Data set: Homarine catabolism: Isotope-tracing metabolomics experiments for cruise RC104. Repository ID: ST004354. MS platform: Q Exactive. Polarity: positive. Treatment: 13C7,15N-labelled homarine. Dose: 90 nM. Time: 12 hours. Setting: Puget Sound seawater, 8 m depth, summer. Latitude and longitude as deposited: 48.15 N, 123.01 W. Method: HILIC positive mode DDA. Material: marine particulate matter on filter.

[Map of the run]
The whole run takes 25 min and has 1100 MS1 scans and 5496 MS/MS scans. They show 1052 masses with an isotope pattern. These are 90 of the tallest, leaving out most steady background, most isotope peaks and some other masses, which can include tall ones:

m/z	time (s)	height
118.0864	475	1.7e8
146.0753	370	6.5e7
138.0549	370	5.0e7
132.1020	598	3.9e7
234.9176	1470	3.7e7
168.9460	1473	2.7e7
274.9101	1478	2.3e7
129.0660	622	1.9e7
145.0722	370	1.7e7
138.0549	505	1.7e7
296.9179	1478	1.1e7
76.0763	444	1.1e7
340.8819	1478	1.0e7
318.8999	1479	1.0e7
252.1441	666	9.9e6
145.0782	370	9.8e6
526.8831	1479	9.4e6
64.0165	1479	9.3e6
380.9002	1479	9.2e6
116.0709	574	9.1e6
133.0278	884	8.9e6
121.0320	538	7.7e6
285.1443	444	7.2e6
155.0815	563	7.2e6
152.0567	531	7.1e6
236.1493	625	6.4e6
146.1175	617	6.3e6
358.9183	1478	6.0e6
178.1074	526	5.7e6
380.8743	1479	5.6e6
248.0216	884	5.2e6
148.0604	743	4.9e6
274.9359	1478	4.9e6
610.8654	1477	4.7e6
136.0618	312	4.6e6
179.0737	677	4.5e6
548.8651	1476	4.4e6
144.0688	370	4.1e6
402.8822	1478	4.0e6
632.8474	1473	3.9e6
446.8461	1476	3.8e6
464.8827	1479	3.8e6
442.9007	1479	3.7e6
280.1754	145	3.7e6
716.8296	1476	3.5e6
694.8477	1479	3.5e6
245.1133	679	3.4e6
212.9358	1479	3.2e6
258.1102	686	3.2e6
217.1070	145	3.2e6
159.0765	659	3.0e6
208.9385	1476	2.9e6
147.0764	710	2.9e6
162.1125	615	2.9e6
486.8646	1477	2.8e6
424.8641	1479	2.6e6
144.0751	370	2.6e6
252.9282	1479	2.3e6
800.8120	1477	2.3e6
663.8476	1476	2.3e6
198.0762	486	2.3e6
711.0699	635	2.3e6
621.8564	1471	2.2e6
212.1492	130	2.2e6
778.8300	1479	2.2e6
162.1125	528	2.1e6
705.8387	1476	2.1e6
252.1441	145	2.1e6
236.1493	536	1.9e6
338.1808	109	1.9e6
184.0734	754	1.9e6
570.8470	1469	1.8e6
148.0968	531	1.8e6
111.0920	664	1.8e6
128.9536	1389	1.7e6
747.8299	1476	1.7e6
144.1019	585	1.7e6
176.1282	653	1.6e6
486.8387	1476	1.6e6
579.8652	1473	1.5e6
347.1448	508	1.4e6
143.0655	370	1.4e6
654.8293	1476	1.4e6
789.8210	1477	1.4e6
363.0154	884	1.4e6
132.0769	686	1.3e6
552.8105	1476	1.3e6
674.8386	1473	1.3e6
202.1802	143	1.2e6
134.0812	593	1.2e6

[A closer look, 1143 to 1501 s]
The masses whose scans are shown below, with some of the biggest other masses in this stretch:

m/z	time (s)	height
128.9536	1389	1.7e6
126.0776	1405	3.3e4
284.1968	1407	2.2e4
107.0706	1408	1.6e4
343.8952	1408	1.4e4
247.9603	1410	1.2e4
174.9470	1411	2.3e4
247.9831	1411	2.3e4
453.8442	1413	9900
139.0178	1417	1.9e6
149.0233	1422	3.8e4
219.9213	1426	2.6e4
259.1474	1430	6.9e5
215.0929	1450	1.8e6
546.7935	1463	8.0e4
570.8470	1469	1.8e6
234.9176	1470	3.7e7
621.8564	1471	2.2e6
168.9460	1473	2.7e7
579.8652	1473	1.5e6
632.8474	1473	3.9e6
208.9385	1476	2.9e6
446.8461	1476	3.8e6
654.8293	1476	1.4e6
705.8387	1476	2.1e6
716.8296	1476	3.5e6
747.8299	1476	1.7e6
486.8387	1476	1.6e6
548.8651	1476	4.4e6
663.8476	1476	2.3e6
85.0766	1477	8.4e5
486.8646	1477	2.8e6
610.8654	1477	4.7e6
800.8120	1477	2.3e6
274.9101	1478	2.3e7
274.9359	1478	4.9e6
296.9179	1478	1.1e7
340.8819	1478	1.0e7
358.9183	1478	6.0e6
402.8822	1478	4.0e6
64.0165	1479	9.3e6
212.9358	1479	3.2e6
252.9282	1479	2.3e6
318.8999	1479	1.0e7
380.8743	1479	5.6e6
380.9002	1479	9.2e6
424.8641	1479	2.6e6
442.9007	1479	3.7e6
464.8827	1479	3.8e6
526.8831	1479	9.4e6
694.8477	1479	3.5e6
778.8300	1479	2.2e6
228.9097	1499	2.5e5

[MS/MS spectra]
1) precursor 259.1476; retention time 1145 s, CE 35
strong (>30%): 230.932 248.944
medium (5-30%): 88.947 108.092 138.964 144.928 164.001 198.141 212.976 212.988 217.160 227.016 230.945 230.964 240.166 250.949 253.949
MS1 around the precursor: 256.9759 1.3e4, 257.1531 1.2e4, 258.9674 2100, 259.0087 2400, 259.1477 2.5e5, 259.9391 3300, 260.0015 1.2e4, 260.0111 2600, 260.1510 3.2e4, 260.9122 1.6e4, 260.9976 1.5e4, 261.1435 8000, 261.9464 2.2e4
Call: Reads as inorganic or metal-containing ion. This scan alone may not settle the call. Estimated probability 0.78.

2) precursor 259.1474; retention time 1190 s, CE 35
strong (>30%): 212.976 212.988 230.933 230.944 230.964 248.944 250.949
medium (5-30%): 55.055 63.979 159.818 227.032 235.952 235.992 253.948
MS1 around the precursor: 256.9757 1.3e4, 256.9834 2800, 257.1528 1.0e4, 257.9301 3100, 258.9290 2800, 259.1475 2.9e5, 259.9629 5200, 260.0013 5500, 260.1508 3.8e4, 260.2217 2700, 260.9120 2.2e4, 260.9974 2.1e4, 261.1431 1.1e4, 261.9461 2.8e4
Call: Reads as inorganic or metal-containing ion. This scan alone may not settle the call. Estimated probability 0.78.

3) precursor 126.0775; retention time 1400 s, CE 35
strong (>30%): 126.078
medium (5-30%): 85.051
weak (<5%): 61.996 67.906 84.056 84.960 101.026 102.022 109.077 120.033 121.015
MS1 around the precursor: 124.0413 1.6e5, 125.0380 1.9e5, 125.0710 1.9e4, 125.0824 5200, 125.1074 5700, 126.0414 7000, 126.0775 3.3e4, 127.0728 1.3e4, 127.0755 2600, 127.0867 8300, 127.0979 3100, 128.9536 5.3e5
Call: Composition C4H8N5+; not identified further.

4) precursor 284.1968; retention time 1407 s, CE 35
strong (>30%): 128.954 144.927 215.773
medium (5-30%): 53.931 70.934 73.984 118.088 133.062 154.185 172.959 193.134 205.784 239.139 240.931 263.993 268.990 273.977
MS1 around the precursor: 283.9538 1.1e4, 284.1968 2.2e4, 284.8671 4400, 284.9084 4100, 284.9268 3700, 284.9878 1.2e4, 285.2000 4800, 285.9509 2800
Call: Reads as inorganic or metal-containing ion. This scan alone may not settle the call. Estimated probability 0.78.

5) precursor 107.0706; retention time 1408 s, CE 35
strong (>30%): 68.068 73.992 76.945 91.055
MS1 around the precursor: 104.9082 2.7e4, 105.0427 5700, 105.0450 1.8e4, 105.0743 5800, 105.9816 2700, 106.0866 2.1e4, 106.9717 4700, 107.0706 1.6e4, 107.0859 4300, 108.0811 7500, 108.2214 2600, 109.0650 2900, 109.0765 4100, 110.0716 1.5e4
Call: Tentative composition C4H11O3+. This scan alone may not settle the call. Much of the strong signal is not assigned to this ion.

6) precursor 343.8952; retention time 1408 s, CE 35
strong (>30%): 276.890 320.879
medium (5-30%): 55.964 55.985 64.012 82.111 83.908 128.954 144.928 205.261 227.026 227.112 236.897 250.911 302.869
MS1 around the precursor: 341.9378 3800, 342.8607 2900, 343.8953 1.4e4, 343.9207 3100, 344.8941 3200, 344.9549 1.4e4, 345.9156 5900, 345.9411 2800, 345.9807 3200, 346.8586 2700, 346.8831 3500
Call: Reads as inorganic or metal-containing ion. Estimated probability 0.80.

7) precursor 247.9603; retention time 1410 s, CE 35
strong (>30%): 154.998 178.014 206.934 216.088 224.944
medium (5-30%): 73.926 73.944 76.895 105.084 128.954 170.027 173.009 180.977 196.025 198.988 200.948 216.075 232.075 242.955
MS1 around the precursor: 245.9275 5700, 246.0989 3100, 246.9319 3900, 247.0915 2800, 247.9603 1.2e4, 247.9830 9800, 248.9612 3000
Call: Reads as inorganic or metal-containing ion. Estimated probability 0.80.

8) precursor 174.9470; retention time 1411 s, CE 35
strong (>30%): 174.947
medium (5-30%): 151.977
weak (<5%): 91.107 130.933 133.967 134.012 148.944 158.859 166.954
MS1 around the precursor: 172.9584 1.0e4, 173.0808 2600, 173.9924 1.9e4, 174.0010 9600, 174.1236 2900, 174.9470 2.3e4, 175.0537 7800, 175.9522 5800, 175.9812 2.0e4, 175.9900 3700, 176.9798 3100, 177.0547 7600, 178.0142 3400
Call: Reads as inorganic or metal-containing ion. Estimated probability 0.65.

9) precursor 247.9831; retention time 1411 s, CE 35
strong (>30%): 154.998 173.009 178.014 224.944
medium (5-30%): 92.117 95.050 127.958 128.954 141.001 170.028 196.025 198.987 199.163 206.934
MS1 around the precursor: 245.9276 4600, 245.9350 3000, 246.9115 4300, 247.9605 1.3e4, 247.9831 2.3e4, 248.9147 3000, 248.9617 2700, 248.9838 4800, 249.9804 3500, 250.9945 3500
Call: Low-mass fragments fit 173.009 C6H5O6+.

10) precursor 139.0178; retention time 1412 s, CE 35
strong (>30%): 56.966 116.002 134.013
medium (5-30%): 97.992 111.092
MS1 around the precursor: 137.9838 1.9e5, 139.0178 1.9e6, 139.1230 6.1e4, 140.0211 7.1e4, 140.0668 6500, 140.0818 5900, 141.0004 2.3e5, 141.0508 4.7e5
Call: Probably not a sample metabolite as such: calcium adduct ion, CaC4H7N2O+. Estimated probability 0.59.

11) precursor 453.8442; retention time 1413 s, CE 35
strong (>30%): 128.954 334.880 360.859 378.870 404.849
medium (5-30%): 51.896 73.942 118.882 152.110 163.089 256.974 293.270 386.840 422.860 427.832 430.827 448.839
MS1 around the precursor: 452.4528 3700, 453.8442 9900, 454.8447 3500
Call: Reads as inorganic or metal-containing ion. Estimated probability 0.80.

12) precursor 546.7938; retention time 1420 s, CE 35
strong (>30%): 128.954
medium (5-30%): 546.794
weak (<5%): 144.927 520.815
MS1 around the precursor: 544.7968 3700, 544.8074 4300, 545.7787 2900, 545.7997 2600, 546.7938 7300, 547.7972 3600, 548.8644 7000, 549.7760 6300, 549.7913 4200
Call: Reads as inorganic or metal-containing ion. Estimated probability 0.65.

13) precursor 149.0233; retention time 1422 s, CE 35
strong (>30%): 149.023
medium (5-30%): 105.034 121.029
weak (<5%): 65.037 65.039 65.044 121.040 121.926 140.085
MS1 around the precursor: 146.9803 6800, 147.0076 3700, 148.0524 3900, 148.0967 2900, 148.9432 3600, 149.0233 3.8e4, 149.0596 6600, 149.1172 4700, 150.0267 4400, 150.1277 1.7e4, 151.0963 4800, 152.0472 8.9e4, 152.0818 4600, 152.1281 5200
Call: Composition C8H5O3+; not identified further. Estimated probability 1.00.
Peaks: 149.023 = precursor; 121.029 = C7H5O2+ (CO lost); 105.034 = C7H5O+ (CO2 lost); 65.039 = C5H5+ (C3O3 lost)

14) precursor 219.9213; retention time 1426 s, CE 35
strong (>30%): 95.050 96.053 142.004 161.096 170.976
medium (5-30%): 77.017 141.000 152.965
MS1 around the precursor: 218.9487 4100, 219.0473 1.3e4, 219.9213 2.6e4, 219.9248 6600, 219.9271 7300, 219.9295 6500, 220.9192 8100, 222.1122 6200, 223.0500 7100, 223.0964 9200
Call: Not annotated.

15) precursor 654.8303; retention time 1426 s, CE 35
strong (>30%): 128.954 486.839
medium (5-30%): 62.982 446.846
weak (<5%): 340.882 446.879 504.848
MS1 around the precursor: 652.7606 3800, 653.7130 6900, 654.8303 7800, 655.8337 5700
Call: Reads as inorganic or metal-containing ion. Estimated probability 0.80.

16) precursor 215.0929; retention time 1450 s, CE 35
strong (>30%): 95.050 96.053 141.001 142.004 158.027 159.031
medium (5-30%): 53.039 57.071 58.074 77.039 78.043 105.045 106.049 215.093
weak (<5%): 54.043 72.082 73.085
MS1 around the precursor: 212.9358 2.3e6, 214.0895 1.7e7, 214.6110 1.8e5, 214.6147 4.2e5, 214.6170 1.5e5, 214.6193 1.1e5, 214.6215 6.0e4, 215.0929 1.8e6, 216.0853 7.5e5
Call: Neutral losses: C4H8 to 159.031. Low-mass fragments fit 105.045 C6H5N2+, 95.050 C6H7O+, 77.039 C6H5+.

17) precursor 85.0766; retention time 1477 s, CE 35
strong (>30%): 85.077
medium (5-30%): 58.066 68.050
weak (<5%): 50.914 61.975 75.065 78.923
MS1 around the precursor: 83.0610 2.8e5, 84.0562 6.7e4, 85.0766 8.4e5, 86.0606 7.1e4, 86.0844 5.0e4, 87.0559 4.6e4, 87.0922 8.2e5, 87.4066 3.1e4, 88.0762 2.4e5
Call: Ion C4H9N2+, likely [M+H]+ of C4H8N2; structure open. Estimated probability 0.81.
Candidates for C4H8N2 [M+H]+, with the chance of each: Dimethylaminoacetonitrile, CN(C)CC#N (0.10); none of these (0.90)
Peaks: 85.077 = precursor; 68.050 = C4H6N+ (NH3 lost); 58.066 = C3H8N+ (HCN lost)

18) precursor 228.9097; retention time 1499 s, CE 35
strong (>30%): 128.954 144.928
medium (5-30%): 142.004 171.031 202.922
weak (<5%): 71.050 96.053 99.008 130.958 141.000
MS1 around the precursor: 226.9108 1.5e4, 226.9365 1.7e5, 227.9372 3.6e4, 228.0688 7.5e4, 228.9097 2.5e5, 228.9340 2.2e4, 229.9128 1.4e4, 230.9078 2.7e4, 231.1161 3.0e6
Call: Reads as inorganic or metal-containing ion. Estimated probability 0.80.

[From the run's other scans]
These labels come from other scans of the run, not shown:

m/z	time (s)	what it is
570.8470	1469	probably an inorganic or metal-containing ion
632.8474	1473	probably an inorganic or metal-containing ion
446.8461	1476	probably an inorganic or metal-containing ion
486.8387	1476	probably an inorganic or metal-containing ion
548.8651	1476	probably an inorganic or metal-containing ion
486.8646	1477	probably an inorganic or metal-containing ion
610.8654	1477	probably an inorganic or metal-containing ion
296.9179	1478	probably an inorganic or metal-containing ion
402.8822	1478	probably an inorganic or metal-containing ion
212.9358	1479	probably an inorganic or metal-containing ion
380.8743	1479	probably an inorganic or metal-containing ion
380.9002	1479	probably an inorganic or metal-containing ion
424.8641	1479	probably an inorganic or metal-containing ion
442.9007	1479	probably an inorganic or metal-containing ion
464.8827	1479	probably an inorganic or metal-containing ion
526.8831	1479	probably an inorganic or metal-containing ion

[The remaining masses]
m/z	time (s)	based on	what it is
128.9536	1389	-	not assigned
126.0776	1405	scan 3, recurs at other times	probably C4H8N5+ (perhaps background, or a peak's tail)
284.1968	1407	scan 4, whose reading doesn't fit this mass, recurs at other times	not assigned (perhaps background, or a peak's tail)
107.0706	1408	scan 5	tentatively C4H11O3+ (the spectrum may be mixed)
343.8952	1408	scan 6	probably an inorganic or metal-containing ion
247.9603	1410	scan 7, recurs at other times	probably an inorganic or metal-containing ion (perhaps background, or a peak's tail)
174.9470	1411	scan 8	probably an inorganic or metal-containing ion
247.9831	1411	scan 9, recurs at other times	not assigned (perhaps background, or a peak's tail)
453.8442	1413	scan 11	probably an inorganic or metal-containing ion
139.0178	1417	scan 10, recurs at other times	probably a calcium adduct ion (perhaps background, or a peak's tail)
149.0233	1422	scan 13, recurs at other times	C8H5O3+ (perhaps background, or a peak's tail)
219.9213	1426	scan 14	not assigned
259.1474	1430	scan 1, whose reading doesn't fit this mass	not assigned
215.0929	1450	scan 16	not assigned
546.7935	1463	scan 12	probably an inorganic or metal-containing ion
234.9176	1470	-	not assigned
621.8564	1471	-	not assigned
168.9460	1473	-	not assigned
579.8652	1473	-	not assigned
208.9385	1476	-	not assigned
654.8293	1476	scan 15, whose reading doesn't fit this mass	not assigned
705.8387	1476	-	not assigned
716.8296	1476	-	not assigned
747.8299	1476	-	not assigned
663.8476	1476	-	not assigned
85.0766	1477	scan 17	probably C4H8N2 [M+H]+
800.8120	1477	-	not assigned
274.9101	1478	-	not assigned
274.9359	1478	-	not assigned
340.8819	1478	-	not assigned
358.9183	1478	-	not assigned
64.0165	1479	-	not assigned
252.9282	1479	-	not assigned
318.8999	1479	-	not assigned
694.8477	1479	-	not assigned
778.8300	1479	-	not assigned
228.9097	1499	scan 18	probably an inorganic or metal-containing ion